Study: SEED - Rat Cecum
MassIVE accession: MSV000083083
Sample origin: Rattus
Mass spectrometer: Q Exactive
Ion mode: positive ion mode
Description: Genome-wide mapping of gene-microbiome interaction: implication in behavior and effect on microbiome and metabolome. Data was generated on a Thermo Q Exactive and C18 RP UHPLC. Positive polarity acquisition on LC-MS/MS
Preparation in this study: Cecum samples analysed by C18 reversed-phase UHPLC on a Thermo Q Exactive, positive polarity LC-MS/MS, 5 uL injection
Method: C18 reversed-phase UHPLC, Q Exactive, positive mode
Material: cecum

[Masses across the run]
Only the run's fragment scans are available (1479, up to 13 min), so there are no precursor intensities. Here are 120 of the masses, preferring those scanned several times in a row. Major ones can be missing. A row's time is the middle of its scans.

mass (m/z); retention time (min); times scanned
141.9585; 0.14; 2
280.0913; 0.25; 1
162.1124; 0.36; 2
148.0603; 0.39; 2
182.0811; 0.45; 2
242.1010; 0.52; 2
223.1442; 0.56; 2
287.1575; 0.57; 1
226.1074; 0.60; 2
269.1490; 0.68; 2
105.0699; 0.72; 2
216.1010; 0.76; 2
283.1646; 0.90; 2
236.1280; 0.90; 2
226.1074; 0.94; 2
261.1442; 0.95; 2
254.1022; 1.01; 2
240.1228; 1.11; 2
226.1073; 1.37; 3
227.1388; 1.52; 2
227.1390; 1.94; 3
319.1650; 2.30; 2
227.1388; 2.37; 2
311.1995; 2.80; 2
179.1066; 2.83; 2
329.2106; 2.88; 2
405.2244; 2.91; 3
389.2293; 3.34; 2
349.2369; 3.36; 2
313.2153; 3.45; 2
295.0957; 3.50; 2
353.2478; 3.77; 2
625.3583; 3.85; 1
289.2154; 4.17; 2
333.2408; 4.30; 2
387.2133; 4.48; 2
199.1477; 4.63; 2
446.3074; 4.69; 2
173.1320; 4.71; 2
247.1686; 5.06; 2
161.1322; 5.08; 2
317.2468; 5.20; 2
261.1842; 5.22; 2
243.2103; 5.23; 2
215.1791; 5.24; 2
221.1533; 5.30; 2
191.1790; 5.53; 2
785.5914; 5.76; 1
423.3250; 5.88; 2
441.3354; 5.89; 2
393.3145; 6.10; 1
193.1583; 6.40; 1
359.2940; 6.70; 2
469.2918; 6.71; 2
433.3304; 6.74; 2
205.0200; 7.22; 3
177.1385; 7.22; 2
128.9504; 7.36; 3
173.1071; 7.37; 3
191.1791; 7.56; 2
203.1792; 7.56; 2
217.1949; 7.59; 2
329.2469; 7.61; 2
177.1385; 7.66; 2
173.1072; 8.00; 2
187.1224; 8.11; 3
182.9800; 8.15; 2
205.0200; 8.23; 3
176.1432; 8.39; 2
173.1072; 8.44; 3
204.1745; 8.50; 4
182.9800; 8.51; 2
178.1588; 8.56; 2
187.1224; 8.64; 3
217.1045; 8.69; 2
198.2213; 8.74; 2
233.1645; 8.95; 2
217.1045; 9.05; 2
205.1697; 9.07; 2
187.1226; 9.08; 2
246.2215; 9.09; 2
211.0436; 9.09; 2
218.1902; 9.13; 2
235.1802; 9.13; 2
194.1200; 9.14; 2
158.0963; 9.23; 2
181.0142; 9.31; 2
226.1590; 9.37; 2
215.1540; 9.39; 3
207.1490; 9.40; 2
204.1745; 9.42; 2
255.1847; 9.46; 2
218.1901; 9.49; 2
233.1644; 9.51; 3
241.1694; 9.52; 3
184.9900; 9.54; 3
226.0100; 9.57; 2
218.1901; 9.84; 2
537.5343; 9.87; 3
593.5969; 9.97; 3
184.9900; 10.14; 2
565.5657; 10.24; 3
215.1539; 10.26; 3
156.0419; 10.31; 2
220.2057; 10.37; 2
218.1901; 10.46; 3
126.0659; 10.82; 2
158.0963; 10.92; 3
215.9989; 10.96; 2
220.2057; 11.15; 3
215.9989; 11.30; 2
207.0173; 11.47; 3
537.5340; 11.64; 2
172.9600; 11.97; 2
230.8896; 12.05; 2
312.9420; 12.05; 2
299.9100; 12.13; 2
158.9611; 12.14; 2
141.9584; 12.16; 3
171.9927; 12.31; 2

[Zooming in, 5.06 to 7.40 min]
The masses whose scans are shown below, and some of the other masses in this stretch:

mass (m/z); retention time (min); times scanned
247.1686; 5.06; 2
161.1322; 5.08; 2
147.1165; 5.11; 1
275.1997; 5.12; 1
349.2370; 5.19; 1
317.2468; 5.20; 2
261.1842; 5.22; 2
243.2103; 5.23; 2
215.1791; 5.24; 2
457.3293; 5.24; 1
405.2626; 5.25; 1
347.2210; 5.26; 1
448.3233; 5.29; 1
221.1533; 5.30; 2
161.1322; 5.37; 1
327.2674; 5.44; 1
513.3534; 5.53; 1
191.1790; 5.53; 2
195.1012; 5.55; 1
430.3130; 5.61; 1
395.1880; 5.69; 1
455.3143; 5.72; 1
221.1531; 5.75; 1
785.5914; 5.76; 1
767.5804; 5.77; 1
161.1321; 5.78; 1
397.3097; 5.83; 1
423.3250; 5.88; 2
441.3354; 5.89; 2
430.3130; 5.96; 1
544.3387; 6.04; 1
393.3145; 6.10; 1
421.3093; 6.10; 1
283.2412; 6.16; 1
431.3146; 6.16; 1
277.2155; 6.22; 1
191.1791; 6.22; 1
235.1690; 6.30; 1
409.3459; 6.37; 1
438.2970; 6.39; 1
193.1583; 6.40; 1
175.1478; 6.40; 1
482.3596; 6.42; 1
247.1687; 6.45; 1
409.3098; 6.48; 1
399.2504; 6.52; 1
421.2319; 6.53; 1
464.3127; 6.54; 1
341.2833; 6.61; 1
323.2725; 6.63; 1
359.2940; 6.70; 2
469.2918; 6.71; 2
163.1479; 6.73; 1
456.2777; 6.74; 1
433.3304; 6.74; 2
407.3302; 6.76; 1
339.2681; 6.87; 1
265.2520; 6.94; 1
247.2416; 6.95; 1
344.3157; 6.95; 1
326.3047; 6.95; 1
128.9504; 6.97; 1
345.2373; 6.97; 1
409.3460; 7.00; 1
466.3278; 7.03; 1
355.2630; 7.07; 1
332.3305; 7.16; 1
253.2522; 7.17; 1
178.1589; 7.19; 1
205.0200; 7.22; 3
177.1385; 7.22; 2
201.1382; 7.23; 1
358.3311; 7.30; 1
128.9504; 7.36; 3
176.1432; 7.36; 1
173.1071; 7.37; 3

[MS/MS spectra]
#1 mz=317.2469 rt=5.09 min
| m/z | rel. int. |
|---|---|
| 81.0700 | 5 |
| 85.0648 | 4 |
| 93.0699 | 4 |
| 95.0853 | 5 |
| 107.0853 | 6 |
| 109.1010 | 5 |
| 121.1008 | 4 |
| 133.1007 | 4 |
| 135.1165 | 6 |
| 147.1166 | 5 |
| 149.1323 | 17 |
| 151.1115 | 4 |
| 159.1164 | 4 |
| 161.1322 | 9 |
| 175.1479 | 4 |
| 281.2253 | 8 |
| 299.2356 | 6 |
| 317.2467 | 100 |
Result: Ion C21H33O2+, likely [M+H]+ of C21H32O2; structure open. (p = 0.94).
Assigned peaks: 317.2467: precursor; 299.2356: C21H31O+ loss of H2O; 281.2253: C21H29+ loss of 2 H2O; 175.1479: C13H19+; 161.1322: C12H17+; 159.1164: C12H15+; 151.1115: C10H15O+; 149.1323: C11H17+; 147.1166: C11H15+; 135.1165: C10H15+; 133.1007: C10H13+; 121.1008: C9H13+; 109.1010: C8H13+; 107.0853: C8H11+; 95.0853: C7H11+; 93.0699: C7H9+; 85.0648: C5H9O+; 81.0700: C6H9+

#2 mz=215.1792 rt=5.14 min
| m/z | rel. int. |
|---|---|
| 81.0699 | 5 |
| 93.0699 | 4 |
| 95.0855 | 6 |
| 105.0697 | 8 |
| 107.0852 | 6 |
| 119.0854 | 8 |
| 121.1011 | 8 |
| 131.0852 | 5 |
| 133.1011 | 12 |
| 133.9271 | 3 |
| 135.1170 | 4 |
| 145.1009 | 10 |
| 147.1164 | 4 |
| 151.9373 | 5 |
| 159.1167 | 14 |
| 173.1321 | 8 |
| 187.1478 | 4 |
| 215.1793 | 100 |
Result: The ion is C16H23+. (p = 1.00).
Assigned peaks: 215.1793: precursor; 187.1478: C14H19+ loss of C2H4; 173.1321: C13H17+ loss of C3H6; 159.1167: C12H15+ loss of C4H8; 147.1164: C11H15+ loss of C5H8; 145.1009: C11H13+ loss of C5H10; 135.1170: C10H15+ loss of C6H8; 133.1011: C10H13+ loss of C6H10; 131.0852: C10H11+ loss of C6H12; 121.1011: C9H13+ loss of C7H10; 119.0854: C9H11+ loss of C7H12; 107.0852: C8H11+; 105.0697: C8H9+; 95.0855: C7H11+; 93.0699: C7H9+; 81.0699: C6H9+

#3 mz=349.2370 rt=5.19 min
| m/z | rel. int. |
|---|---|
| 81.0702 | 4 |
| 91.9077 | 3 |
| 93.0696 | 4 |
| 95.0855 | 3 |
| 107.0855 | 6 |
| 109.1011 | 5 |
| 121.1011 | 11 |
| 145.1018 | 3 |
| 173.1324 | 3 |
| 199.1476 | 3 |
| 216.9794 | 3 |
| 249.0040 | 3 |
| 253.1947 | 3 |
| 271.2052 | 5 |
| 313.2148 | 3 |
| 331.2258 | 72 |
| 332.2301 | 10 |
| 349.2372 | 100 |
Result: Ion C21H33O4+, likely [M+H]+ of C21H32O4; structure open. (p = 0.96). Class: Prenol lipids.
Chance of each structure for C21H32O4 [M+H]+: 0.40 Alfadolone, CC12CC(=O)C3C(CCC4CC(O)CCC43C)C1CCC2C(=O)CO; 0.06 CC(=O)C1(O)CCC2C3CCC4CC(O)CCC4(C)C3C(=O)CC21C; 0.54 none of these
Assigned peaks: 349.2372: precursor; 331.2258: C21H31O3+ loss of H2O; 313.2148: C21H29O2+ loss of 2 H2O; 271.2052: C19H27O+ loss of C2H6O3; 253.1947: C19H25+; 199.1476: C15H19+; 173.1324: C13H17+; 145.1018: C11H13+; 121.1011: C9H13+; 109.1011: C8H13+; 107.0855: C8H11+; 95.0855: C7H11+; 93.0696: C7H9+; 81.0702: C6H9+

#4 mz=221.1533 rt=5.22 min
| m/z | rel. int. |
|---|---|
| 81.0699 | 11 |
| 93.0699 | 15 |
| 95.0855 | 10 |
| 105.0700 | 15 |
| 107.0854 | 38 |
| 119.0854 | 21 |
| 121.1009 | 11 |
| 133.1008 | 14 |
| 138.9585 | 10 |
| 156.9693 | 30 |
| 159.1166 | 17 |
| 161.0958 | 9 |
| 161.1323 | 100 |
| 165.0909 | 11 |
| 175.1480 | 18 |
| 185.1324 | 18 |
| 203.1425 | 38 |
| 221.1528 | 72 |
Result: Ion C14H21O2+, likely [M+H]+ of C14H20O2; structure open. (p = 0.86).
Assigned peaks: 221.1528: precursor; 203.1425: C14H19O+ loss of H2O; 185.1324: C14H17+ loss of 2 H2O; 175.1480: C13H19+ loss of CH2O2; 165.0909: C10H13O2+ loss of C4H8; 161.1323: C12H17+ loss of C2H4O2; 161.0958: C11H13O+ loss of C3H8O; 159.1166: C12H15+ loss of C2H6O2; 133.1008: C10H13+ loss of C4H8O2; 121.1009: C9H13+; 119.0854: C9H11+; 107.0854: C8H11+; 105.0700: C8H9+; 95.0855: C7H11+; 93.0699: C7H9+; 81.0699: C6H9+

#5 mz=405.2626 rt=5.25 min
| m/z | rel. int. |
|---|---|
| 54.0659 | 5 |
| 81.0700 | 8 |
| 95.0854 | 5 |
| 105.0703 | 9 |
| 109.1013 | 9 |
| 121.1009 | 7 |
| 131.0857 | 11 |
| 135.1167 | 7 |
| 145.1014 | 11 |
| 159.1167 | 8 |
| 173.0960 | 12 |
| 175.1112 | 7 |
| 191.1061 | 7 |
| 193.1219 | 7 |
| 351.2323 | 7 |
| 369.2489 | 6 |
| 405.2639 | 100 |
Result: Ion C24H37O5+, likely [M+H]+ of C24H36O5; structure open. (p = 0.71).
Chance of each structure for C24H36O5 [M+H]+: 0.15 2beta,3beta-Dihydroxy-6-oxo-5alpha-chol-7-en-24-oic acid, CC(CCC(=O)O)C1CCC2C3=CC(=O)C4CC(O)C(O)CC4(C)C3CCC21C; 0.09 6,7-diketolithocholic acid, CC(CCC(=O)O)C1CCC2C3C(=O)C(=O)C4CC(O)CCC4(C)C3CCC12C; 0.06 CC(CCC(=O)O)C1CCC2C1(C)CCC1C23C=CC2(CC(O)CCC12C)OO3; 0.70 none of these
Assigned peaks: 405.2639: precursor; 351.2323: C24H31O2+ loss of 3 H2O; 193.1219: C12H17O2+; 191.1061: C12H15O2+; 175.1112: C12H15O+; 173.0960: C12H13O+; 159.1167: C12H15+; 145.1014: C11H13+; 135.1167: C10H15+; 131.0857: C10H11+; 121.1009: C9H13+; 109.1013: C8H13+; 105.0703: C8H9+; 95.0854: C7H11+; 81.0700: C6H9+

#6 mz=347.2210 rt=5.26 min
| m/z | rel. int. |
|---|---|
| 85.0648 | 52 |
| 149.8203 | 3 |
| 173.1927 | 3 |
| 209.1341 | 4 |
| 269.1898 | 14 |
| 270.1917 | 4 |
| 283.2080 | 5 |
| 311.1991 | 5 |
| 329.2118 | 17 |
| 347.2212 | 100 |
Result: Ion C21H31O4+, likely [M+H]+ of C21H30O4; structure open. (p = 0.94).
Chance of each structure for C21H30O4 [M+H]+: 0.11 CC(=O)C1CCC2C3=CC(=O)C4CC(O)CCC4(C)C3C(O)CC12C; 0.06 CC(=O)C1CCC2C3=CC(=O)C4CC(O)C(O)CC4(C)C3CCC12C; 0.05 CC(=O)C1CCC2C3C(=O)C=C4CC(O)CCC4(C)C3C(O)CC12C; 0.04 CC(=O)C1CCC2C3CC(O)C4=CC(=O)CC(O)C4(C)C3CCC12C; 0.74 none of these
Assigned peaks: 347.2212: precursor; 329.2118: C21H29O3+ loss of H2O; 311.1991: C21H27O2+ loss of 2 H2O; 269.1898: C19H25O+ loss of C2H6O3; 85.0648: C5H9O+

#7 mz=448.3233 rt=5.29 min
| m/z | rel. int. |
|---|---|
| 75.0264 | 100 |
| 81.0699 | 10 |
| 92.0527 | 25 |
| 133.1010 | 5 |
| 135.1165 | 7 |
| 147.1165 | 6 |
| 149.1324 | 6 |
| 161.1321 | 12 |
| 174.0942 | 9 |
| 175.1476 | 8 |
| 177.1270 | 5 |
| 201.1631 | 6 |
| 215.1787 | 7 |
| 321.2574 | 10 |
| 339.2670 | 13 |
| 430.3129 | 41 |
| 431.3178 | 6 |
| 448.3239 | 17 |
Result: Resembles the [M+H-H2O]+ spectrum of Met-HDCA (CSCCC(NC(=O)CCC(C)C1CCC2C3CC(O)C4CC(O)CCC4(C)C3CCC12C)C(=O)O, m/z 506.3299); the precursor differs by -C2H2O2. That gives C27H46NO2S+. The formula is firmer than the structure.
Assigned peaks: 448.3239: precursor; 430.3129: C27H44NOS+ loss of H2O; 339.2670: C24H35O+; 321.2574: C24H33+; 215.1787: C16H23+; 201.1631: C15H21+; 177.1270: C12H17O+; 175.1476: C13H19+; 174.0942: C8H16NOS+; 161.1321: C12H17+; 149.1324: C11H17+; 147.1165: C11H15+; 135.1165: C10H15+; 133.1010: C10H13+; 92.0527: C3H10NS+; 81.0699: C6H9+; 75.0264: C3H7S+

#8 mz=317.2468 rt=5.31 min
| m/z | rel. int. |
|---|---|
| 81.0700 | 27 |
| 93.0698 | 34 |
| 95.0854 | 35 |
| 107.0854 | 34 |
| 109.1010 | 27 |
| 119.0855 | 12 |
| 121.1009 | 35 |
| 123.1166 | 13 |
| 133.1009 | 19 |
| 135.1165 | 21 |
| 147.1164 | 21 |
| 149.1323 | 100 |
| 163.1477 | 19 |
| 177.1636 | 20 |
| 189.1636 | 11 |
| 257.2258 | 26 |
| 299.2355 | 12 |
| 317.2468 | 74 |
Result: The ion is C21H33O2+. (p = 1.00).
Assigned peaks: 317.2468: precursor; 299.2355: C21H31O+ loss of H2O; 257.2258: C19H29+ loss of C2H4O2; 189.1636: C14H21+; 177.1636: C13H21+; 163.1477: C12H19+; 149.1323: C11H17+; 147.1164: C11H15+; 135.1165: C10H15+; 133.1009: C10H13+; 123.1166: C9H15+; 121.1009: C9H13+; 119.0855: C9H11+; 109.1010: C8H13+; 107.0854: C8H11+; 95.0854: C7H11+; 93.0698: C7H9+; 81.0700: C6H9+

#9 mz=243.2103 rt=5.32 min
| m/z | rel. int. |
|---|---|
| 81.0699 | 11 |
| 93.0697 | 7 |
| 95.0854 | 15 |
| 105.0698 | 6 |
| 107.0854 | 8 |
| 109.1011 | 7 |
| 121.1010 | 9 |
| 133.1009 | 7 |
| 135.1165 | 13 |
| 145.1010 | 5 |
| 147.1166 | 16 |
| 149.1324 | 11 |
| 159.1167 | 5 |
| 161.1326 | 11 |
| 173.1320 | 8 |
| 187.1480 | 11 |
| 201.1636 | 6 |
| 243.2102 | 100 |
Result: The ion is C18H27+. (p = 1.00).
Assigned peaks: 243.2102: precursor; 201.1636: C15H21+ loss of C3H6; 187.1480: C14H19+ loss of C4H8; 173.1320: C13H17+ loss of C5H10; 161.1326: C12H17+ loss of C6H10; 159.1167: C12H15+ loss of C6H12; 149.1324: C11H17+ loss of C7H10; 147.1166: C11H15+ loss of C7H12; 145.1010: C11H13+ loss of C7H14; 135.1165: C10H15+; 133.1009: C10H13+; 121.1010: C9H13+; 109.1011: C8H13+; 107.0854: C8H11+; 105.0698: C8H9+; 95.0854: C7H11+; 93.0697: C7H9+; 81.0699: C6H9+

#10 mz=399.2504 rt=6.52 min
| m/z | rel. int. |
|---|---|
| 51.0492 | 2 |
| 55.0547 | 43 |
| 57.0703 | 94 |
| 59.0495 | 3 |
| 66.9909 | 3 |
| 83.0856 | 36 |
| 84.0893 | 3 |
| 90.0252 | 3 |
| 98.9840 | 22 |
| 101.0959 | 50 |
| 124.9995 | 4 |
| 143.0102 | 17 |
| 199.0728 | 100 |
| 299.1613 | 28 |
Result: [M+H]+ of C18H39O7P: Tri(butoxyethyl)phosphate, CCCCOCCOP(=O)(OCCOCCCC)OCCOCCCC. (p = 0.97).
Chance of each structure for C18H39O7P [M+H]+: 0.97 Tri(butoxyethyl)phosphate, CCCCOCCOP(=O)(OCCOCCCC)OCCOCCCC; 0.03 none of these
Assigned peaks: 299.1613: C12H28O6P+; 199.0728: C6H16O5P+; 143.0102: C2H8O5P+; 124.9995: C2H6O4P+; 101.0959: C6H13O+; 98.9840: H4O4P+; 83.0856: C6H11+; 57.0703: C4H9+; 55.0547: C4H7+

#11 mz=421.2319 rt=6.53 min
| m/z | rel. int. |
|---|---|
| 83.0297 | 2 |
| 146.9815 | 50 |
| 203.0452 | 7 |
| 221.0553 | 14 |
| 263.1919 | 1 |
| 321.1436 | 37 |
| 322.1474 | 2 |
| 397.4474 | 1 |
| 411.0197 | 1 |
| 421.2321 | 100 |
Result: Appears at about the same time as scan 10, and the two masses fit one molecule, C18H39O7P, as [M+H]+ there and [M+Na]+ here. That would make the ion C18H39NaO7P+.
Chance of each structure for C18H39O7P [M+Na]+: 0.17 Tri(butoxyethyl)phosphate, CCCCOCCOP(=O)(OCCOCCCC)OCCOCCCC; 0.83 none of these
Assigned peaks: 421.2321: precursor; 321.1436: C12H27NaO6P+; 221.0553: C6H15NaO5P+; 146.9815: C2H5NaO4P+

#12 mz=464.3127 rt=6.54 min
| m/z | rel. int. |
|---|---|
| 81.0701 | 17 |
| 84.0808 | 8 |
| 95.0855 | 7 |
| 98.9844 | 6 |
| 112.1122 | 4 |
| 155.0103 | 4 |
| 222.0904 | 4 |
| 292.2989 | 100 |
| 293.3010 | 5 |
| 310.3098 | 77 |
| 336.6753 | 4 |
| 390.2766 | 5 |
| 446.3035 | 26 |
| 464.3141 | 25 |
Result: Ion C23H47NO6P+, likely [M+H]+ of C23H46NO6P; structure open. (p = 0.96). Class: Glycerophospholipids.
Chance of each structure for C23H46NO6P [M+H]+: 0.13 CCCCCC=CCC=CCCCCCCCCNCCOP(=O)(O)OCC(O)CO (in silico); 0.87 none of these
Assigned peaks: 464.3141: precursor; 446.3035: C23H45NO5P+ loss of H2O; 390.2766: C20H41NO4P+ loss of C3H6O2; 310.3098: C20H40NO+; 292.2989: C20H38N+; 155.0103: C3H8O5P+; 98.9844: H4O4P+; 95.0855: C7H11+; 84.0808: C5H10N+; 81.0701: C6H9+

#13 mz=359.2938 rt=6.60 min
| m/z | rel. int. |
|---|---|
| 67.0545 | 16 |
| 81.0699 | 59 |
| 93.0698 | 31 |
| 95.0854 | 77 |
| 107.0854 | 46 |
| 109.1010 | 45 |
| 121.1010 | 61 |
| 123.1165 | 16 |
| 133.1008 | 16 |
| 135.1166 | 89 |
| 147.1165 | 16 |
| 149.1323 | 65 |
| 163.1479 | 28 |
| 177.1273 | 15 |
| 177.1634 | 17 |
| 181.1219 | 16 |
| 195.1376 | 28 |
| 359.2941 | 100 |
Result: [M+H-H2O]+ of Lithocholic acid (C24H40O3); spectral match. CC(CCC(=O)O)C1CCC2C3CCC4CC(O)CCC4(C)C3CCC12C.
Assigned peaks: 359.2941: precursor; 195.1376: C12H19O2+; 181.1219: C11H17O2+; 177.1634: C13H21+; 177.1273: C12H17O+; 163.1479: C12H19+; 149.1323: C11H17+; 147.1165: C11H15+; 135.1166: C10H15+; 133.1008: C10H13+; 123.1165: C9H15+; 121.1010: C9H13+; 109.1010: C8H13+; 107.0854: C8H11+; 95.0854: C7H11+; 93.0698: C7H9+; 81.0699: C6H9+; 67.0545: C5H7+

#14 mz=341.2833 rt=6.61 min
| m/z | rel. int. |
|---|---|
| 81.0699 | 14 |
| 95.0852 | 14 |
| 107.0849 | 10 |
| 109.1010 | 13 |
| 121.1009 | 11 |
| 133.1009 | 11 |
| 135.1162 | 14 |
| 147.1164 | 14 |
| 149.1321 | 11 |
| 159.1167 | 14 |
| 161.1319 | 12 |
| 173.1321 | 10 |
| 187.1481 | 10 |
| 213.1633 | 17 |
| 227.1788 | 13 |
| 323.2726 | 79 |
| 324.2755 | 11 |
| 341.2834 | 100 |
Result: The ion is C24H37O+. (p = 1.00).
Chance of each structure: 0.04 CC(CCC=O)C1CCC2C3CCC4CC(O)CCC4(C)C3=CCC12C as [M+H-H2O]+; 0.03 CC(=O)CCCC1CCC2C3CC=C4CC(O)CCC4(C)C3CCC12C as [M+H-H2O]+; 0.03 Lithocholic acid, CC(CCC(=O)O)C1CCC2C3CCC4CC(O)CCC4(C)C3CCC12C as [M+H-2H2O]+; 0.90 none of these
Assigned peaks: 341.2834: precursor; 323.2726: C24H35+ loss of H2O; 227.1788: C17H23+; 213.1633: C16H21+; 187.1481: C14H19+; 173.1321: C13H17+; 161.1319: C12H17+; 159.1167: C12H15+; 149.1321: C11H17+; 147.1164: C11H15+; 135.1162: C10H15+; 133.1009: C10H13+; 121.1009: C9H13+; 109.1010: C8H13+; 107.0849: C8H11+; 95.0852: C7H11+; 81.0699: C6H9+

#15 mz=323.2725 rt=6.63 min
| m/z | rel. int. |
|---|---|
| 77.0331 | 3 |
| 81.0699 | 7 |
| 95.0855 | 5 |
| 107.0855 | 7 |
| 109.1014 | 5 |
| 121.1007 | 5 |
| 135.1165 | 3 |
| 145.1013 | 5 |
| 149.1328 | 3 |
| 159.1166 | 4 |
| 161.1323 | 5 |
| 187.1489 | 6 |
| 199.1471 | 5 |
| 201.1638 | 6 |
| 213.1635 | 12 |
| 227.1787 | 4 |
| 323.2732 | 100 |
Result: Tentative composition C24H35+. (p = 0.88).
Assigned peaks: 323.2732: precursor; 227.1787: C17H23+ loss of C7H12; 213.1635: C16H21+; 201.1638: C15H21+; 199.1471: C15H19+; 161.1323: C12H17+; 159.1166: C12H15+; 149.1328: C11H17+; 145.1013: C11H13+; 135.1165: C10H15+; 121.1007: C9H13+; 109.1014: C8H13+; 107.0855: C8H11+; 95.0855: C7H11+; 81.0699: C6H9+

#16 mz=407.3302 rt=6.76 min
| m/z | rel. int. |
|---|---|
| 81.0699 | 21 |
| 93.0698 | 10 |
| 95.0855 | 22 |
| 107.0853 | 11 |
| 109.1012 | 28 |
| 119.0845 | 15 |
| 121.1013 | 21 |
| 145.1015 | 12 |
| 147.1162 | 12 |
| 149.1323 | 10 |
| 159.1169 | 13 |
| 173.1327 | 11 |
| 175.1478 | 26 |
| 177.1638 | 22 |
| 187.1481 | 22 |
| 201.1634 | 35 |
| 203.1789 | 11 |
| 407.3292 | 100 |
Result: The ion is C29H43O+. (p = 1.00).
Assigned peaks: 407.3292: precursor; 203.1789: C15H23+; 201.1634: C15H21+; 187.1481: C14H19+; 177.1638: C13H21+; 175.1478: C13H19+; 173.1327: C13H17+; 159.1169: C12H15+; 149.1323: C11H17+; 147.1162: C11H15+; 145.1015: C11H13+; 121.1013: C9H13+; 119.0845: C9H11+; 109.1012: C8H13+; 107.0853: C8H11+; 95.0855: C7H11+; 93.0698: C7H9+; 81.0699: C6H9+

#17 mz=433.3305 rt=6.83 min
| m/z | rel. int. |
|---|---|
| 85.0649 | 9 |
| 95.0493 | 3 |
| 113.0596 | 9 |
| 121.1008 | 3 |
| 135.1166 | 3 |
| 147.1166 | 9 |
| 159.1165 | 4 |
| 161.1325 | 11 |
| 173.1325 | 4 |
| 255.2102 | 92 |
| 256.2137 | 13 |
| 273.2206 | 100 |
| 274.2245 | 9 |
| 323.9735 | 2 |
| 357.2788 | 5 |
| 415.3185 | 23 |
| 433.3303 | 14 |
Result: The ion is C27H45O4+. (p = 1.00).
Assigned peaks: 433.3303: precursor; 357.2788: C24H37O2+ loss of C3H8O2; 273.2206: C19H29O+; 255.2102: C19H27+; 173.1325: C13H17+; 161.1325: C12H17+; 147.1166: C11H15+; 113.0596: C6H9O2+; 85.0649: C5H9O+

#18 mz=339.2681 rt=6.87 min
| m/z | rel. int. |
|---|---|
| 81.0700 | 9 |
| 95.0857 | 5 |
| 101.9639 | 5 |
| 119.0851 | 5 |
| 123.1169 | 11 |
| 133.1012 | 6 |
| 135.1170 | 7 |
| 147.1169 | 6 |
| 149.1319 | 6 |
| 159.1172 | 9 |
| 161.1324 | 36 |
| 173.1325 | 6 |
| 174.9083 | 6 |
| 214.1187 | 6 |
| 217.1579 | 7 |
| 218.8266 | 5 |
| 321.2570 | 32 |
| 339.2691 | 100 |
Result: The ion is C24H35O+. (p = 0.94).
Assigned peaks: 339.2691: precursor; 321.2570: C24H33+ loss of H2O; 217.1579: C15H21O+; 173.1325: C13H17+; 161.1324: C12H17+; 159.1172: C12H15+; 149.1319: C11H17+; 147.1169: C11H15+; 135.1170: C10H15+; 133.1012: C10H13+; 123.1169: C9H15+; 119.0851: C9H11+; 95.0857: C7H11+; 81.0700: C6H9+

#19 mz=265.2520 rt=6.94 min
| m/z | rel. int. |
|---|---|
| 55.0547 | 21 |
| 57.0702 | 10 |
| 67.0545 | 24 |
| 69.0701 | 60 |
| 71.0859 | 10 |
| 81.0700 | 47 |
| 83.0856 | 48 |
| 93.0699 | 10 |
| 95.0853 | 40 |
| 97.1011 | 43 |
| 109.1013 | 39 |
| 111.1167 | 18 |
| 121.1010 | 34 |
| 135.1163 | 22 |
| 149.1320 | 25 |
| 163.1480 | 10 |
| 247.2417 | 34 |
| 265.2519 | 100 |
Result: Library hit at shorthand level: FA 18:1 | C18H34O2 | [M+H-H2O]+.
Assigned peaks: 265.2519: precursor; 247.2417: C18H31+ loss of H2O; 163.1480: C12H19+; 149.1320: C11H17+; 135.1163: C10H15+; 121.1010: C9H13+; 111.1167: C8H15+; 109.1013: C8H13+; 97.1011: C7H13+; 95.0853: C7H11+; 93.0699: C7H9+; 83.0856: C6H11+; 81.0700: C6H9+; 71.0859: C5H11+; 69.0701: C5H9+; 67.0545: C5H7+; 57.0702: C4H9+; 55.0547: C4H7+

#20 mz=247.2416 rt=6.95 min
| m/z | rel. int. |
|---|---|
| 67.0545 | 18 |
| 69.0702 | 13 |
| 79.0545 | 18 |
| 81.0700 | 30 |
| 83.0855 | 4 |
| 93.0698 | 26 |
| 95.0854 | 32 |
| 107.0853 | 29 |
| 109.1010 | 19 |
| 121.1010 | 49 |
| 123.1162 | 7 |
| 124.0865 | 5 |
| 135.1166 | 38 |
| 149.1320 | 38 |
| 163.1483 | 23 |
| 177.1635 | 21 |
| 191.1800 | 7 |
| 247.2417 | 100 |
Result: Elutes with scan 19, and together they fit one molecule, C18H34O2, as [M+H-H2O]+ there and [M+H-2H2O]+ here. That would make the ion C18H31+.
Assigned peaks: 247.2417: precursor; 191.1800: C14H23+ loss of C4H8; 177.1635: C13H21+ loss of C5H10; 163.1483: C12H19+ loss of C6H12; 149.1320: C11H17+ loss of C7H14; 135.1166: C10H15+; 123.1162: C9H15+; 121.1010: C9H13+; 109.1010: C8H13+; 107.0853: C8H11+; 95.0854: C7H11+; 93.0698: C7H9+; 83.0855: C6H11+; 81.0700: C6H9+; 79.0545: C6H7+; 69.0702: C5H9+; 67.0545: C5H7+

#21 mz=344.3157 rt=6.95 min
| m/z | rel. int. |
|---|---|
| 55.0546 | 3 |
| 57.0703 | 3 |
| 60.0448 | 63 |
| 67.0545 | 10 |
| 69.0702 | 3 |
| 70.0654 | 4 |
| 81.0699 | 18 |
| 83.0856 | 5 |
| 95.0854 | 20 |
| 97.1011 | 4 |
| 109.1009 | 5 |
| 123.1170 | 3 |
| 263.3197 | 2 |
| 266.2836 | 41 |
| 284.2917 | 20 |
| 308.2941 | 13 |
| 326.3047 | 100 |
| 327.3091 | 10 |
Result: Lipid Cer 20:0;O2 (C20H41NO3, [M+H]+); chains and positions are not fixed. (p = 0.92).
Assigned peaks: 326.3047: C20H40NO2+ loss of H2O; 308.2941: C20H38NO+ loss of 2 H2O; 266.2836: C18H36N+ loss of C2H6O3; 109.1009: C8H13+; 97.1011: C7H13+; 95.0854: C7H11+; 83.0856: C6H11+; 81.0699: C6H9+; 67.0545: C5H7+; 60.0448: C2H6NO+

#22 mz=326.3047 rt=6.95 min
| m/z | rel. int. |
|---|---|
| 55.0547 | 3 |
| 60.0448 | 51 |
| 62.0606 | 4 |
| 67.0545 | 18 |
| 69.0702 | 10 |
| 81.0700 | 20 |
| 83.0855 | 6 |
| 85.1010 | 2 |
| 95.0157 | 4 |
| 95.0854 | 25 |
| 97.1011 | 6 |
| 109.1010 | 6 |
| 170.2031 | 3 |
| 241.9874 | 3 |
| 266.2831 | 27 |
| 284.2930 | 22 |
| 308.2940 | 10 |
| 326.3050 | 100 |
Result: Elutes with scan 21, and together they fit one molecule, C20H41NO3, as [M+H]+ there and [M+H-H2O]+ here. The ion is then C20H40NO2+.
Assigned peaks: 326.3050: precursor; 308.2940: C20H38NO+ loss of H2O; 266.2831: C18H36N+ loss of C2H4O2; 109.1010: C8H13+; 97.1011: C7H13+; 95.0854: C7H11+; 85.1010: C6H13+; 83.0855: C6H11+; 81.0700: C6H9+; 69.0702: C5H9+; 67.0545: C5H7+; 62.0606: C2H8NO+; 60.0448: C2H6NO+; 55.0547: C4H7+

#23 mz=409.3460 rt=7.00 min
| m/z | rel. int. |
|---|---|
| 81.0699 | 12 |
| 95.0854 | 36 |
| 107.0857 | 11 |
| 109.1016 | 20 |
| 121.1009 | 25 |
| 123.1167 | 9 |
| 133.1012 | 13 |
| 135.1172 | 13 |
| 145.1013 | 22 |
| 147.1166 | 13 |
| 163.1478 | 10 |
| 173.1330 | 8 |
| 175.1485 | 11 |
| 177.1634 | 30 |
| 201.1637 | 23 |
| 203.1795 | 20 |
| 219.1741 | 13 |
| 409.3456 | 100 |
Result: The ion is C29H45O+. (p = 1.00).
Assigned peaks: 409.3456: precursor; 219.1741: C15H23O+; 203.1795: C15H23+; 201.1637: C15H21+; 177.1634: C13H21+; 175.1485: C13H19+; 173.1330: C13H17+; 163.1478: C12H19+; 147.1166: C11H15+; 145.1013: C11H13+; 135.1172: C10H15+; 133.1012: C10H13+; 123.1167: C9H15+; 121.1009: C9H13+; 109.1016: C8H13+; 107.0857: C8H11+; 95.0854: C7H11+; 81.0699: C6H9+

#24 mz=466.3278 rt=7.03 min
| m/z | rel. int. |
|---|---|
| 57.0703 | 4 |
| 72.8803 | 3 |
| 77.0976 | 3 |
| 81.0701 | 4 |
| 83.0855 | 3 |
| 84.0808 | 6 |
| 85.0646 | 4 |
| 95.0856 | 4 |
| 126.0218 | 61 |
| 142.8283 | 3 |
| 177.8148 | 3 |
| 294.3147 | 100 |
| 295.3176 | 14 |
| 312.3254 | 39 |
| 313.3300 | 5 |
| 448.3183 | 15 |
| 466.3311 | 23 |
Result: Ion C23H49NO6P+, likely [M+H]+ of C23H48NO6P; structure open. (p = 0.97).
Chance of each structure for C23H48NO6P [M+H]+: 0.15 CCCCCCCCC=CCCCCCCCCNCCOP(=O)(O)OCC(O)CO (in silico); 0.85 none of these
Assigned peaks: 466.3311: precursor; 448.3183: C23H47NO5P+ loss of H2O; 312.3254: C20H42NO+; 294.3147: C20H40N+; 85.0646: C5H9O+; 84.0808: C5H10N+

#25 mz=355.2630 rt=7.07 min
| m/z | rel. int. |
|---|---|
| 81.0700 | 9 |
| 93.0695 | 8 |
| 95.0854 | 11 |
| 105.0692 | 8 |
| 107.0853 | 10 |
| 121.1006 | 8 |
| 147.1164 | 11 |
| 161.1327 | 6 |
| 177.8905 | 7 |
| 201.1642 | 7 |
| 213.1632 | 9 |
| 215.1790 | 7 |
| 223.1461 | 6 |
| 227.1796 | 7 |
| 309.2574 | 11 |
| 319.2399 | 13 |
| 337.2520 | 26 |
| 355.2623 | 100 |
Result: The ion is C24H35O2+. (p = 1.00). Class: Steroids and steroid derivatives.
Chance of each structure: 0.38 12-Ketolithocholic acid, CC(CCC(=O)O)C1CCC2C3CCC4CC(O)CCC4(C)C3CC(=O)C12C as [M+H-2H2O]+; 0.06 CC(C=CC(=O)O)C1CCC2C3CCC4CCCCC4(C)C3CC(=O)C12C as [M+H-H2O]+; 0.56 none of these
Assigned peaks: 355.2623: precursor; 337.2520: C24H33O+ loss of H2O; 309.2574: C23H33+ loss of CH2O2; 227.1796: C17H23+; 215.1790: C16H23+; 213.1632: C16H21+; 201.1642: C15H21+; 161.1327: C12H17+; 147.1164: C11H15+; 121.1006: C9H13+; 107.0853: C8H11+; 105.0692: C8H9+; 95.0854: C7H11+; 93.0695: C7H9+; 81.0700: C6H9+

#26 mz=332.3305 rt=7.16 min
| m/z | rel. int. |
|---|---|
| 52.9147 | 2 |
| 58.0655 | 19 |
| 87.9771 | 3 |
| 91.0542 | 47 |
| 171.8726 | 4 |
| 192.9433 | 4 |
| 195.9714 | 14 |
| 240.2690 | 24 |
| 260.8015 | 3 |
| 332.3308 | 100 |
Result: Benzyl-dimethyl-tetradecylammonium, CCCCCCCCCCCCCC[N+](C)(C)Cc1ccccc1 or a close isomer (C23H42N, [M]+). (p = 0.96). Class: Benzene and substituted derivatives.
Assigned peaks: 332.3308: precursor; 240.2690: C16H34N+ loss of C7H8; 91.0542: C7H7+; 58.0655: C3H8N+

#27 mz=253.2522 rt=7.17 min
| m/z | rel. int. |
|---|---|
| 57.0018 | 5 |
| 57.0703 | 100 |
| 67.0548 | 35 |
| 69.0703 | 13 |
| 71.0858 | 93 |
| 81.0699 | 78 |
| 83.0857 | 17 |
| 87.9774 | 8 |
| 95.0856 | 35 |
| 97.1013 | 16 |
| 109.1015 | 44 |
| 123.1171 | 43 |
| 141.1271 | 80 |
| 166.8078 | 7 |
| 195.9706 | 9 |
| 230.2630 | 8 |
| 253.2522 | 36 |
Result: The ion is C17H33O+. (p = 1.00). Class: Fatty Acyls.
Assigned peaks: 253.2522: precursor; 141.1271: C9H17O+; 123.1171: C9H15+; 109.1015: C8H13+; 97.1013: C7H13+; 95.0856: C7H11+; 83.0857: C6H11+; 81.0699: C6H9+; 71.0858: C5H11+; 69.0703: C5H9+; 67.0548: C5H7+; 57.0703: C4H9+

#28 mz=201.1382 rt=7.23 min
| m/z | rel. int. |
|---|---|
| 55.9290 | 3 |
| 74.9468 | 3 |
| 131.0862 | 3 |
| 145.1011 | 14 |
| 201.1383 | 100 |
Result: Ion C13H17N2+, likely [M+H]+ of C13H16N2; structure open. (p = 0.95).
Chance of each structure for C13H16N2 [M+H]+: 0.34 tetrahydrozoline, c1ccc2c(c1)CCCC2C1=NCCN1; 0.05 2-methyl-2-(2,4,6-trimethylphenyl)imidazole, Cc1cc(C)c(C2(C)N=CC=N2)c(C)c1; 0.03 N-(methylideneamino)-3,4,5,6-tetrahydro-2H-heptalen-1-imine, C=NN=C1CCCCC2=C1C=CC=CC2; 0.58 none of these
Assigned peaks: 201.1383: precursor; 145.1011: C11H13+ loss of C2H4N2; 131.0862: C10H11+ loss of C3H6N2

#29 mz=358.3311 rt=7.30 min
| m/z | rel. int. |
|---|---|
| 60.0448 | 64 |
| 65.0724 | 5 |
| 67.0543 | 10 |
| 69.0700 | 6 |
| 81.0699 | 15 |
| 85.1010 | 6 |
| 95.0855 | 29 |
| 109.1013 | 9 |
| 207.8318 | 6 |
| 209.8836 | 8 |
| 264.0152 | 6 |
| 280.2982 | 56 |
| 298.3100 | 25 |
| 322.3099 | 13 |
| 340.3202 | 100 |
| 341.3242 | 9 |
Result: Lipid Cer 21:0;O2 (C21H43NO3, [M+H]+); chains and positions are not fixed. (p = 0.98).
Assigned peaks: 340.3202: C21H42NO2+ loss of H2O; 322.3099: C21H40NO+ loss of 2 H2O; 298.3100: C19H40NO+ loss of C2H4O2; 109.1013: C8H13+; 95.0855: C7H11+; 85.1010: C6H13+; 81.0699: C6H9+; 69.0700: C5H9+; 67.0543: C5H7+; 60.0448: C2H6NO+

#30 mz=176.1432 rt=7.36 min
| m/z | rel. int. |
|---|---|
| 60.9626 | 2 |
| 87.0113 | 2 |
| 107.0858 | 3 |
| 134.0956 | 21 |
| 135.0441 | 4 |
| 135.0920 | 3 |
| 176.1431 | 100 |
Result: The ion is C12H18N+. (p = 1.00).
Assigned peaks: 176.1431: precursor; 134.0956: C9H12N+ loss of C3H6; 107.0858: C8H11+ loss of C4H7N

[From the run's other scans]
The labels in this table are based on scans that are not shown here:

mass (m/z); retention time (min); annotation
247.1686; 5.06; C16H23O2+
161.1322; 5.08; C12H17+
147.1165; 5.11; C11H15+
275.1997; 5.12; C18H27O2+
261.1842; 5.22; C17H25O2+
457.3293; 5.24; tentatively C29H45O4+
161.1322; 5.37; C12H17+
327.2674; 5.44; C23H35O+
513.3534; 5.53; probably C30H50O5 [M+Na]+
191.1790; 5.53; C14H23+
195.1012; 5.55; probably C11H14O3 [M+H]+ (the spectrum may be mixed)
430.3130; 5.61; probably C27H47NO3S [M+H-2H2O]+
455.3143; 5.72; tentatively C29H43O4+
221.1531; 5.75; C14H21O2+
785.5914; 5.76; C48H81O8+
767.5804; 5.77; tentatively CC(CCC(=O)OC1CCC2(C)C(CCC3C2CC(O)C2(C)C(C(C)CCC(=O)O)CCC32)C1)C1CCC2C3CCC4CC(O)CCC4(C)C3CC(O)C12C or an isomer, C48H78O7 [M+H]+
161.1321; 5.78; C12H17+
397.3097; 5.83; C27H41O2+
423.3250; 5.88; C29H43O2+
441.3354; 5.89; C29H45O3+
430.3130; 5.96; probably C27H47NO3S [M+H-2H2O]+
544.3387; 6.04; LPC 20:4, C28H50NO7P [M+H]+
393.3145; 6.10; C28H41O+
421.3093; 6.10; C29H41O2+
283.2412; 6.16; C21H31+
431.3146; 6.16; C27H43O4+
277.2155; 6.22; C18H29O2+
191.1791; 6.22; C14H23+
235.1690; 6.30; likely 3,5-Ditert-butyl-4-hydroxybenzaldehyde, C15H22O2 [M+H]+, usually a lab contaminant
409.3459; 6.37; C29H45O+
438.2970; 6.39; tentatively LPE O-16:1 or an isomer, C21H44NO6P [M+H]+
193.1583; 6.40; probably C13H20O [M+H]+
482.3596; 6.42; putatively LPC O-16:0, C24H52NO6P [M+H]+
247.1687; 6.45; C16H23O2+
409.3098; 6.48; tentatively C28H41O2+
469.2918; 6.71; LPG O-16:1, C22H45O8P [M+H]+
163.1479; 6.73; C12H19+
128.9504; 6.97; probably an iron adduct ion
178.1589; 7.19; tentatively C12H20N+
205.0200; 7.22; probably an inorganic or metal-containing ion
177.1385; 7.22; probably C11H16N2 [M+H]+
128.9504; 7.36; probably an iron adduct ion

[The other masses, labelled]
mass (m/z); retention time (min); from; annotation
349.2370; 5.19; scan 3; probably C21H32O4 [M+H]+
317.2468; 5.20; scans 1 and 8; probably C21H32O2 [M+H]+
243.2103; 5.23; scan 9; C18H27+
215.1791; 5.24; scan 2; C16H23+
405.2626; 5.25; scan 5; probably C24H36O5 [M+H]+
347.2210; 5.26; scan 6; probably C21H30O4 [M+H]+
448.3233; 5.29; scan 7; C27H46NO2S+
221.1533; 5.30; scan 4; probably C14H20O2 [M+H]+
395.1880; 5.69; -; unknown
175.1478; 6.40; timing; probably [M+H-H2O]+ of the molecule that gives 193.1583 (C13H20O)
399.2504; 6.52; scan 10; Tri(butoxyethyl)phosphate, C18H39O7P [M+H]+, usually a lab contaminant
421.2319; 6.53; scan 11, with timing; probably [M+Na]+ of the molecule that gives 399.2504 (Tri(butoxyethyl)phosphate), usually a lab contaminant
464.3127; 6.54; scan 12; probably C23H46NO6P [M+H]+
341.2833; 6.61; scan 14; C24H37O+
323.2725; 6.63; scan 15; tentatively C24H35+
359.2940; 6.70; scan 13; putatively Lithocholic acid, C24H40O3 [M+H-H2O]+
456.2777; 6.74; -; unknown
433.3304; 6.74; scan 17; C27H45O4+
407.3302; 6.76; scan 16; C29H43O+
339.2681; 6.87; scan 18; C24H35O+
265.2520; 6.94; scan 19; putatively FA 18:1, C18H34O2 [M+H-H2O]+
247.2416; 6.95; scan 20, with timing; probably [M+H-2H2O]+ of the molecule that gives 265.2520 (putatively FA 18:1)
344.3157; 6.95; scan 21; Cer 20:0;O2, C20H41NO3 [M+H]+
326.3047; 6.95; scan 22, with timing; probably [M+H-H2O]+ of the molecule that gives 344.3157 (Cer 20:0;O2)
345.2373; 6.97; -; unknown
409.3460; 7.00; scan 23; C29H45O+
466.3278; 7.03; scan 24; probably C23H48NO6P [M+H]+
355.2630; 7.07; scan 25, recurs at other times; C24H35O2+ (perhaps background, or a peak's tail)
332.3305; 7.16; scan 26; Benzyl-dimethyl-tetradecylammonium or an isomer, C23H42N [M]+, usually a lab contaminant
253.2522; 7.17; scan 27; C17H33O+
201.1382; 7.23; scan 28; probably C13H16N2 [M+H]+
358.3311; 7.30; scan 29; Cer 21:0;O2, C21H43NO3 [M+H]+
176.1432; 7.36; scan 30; C12H18N+
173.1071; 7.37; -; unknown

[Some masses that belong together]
- At 6.40 min, 2 masses probably come from one molecule, C13H20O: 193.1583 [M+H]+ and 175.1478 [M+H-H2O]+.
- At 6.52 min, 2 masses probably come from one molecule, Tri(butoxyethyl)phosphate (C18H39O7P), usually a lab contaminant: 399.2504 [M+H]+ and 421.2319 [M+Na]+.
- At 6.94 min, 2 masses probably come from one molecule, putatively FA 18:1 (C18H34O2): 265.2520 [M+H-H2O]+ and 247.2416 [M+H-2H2O]+.
- At 6.95 min, 2 masses probably come from one molecule, Cer 20:0;O2 (C20H41NO3): 344.3157 [M+H]+ and 326.3047 [M+H-H2O]+.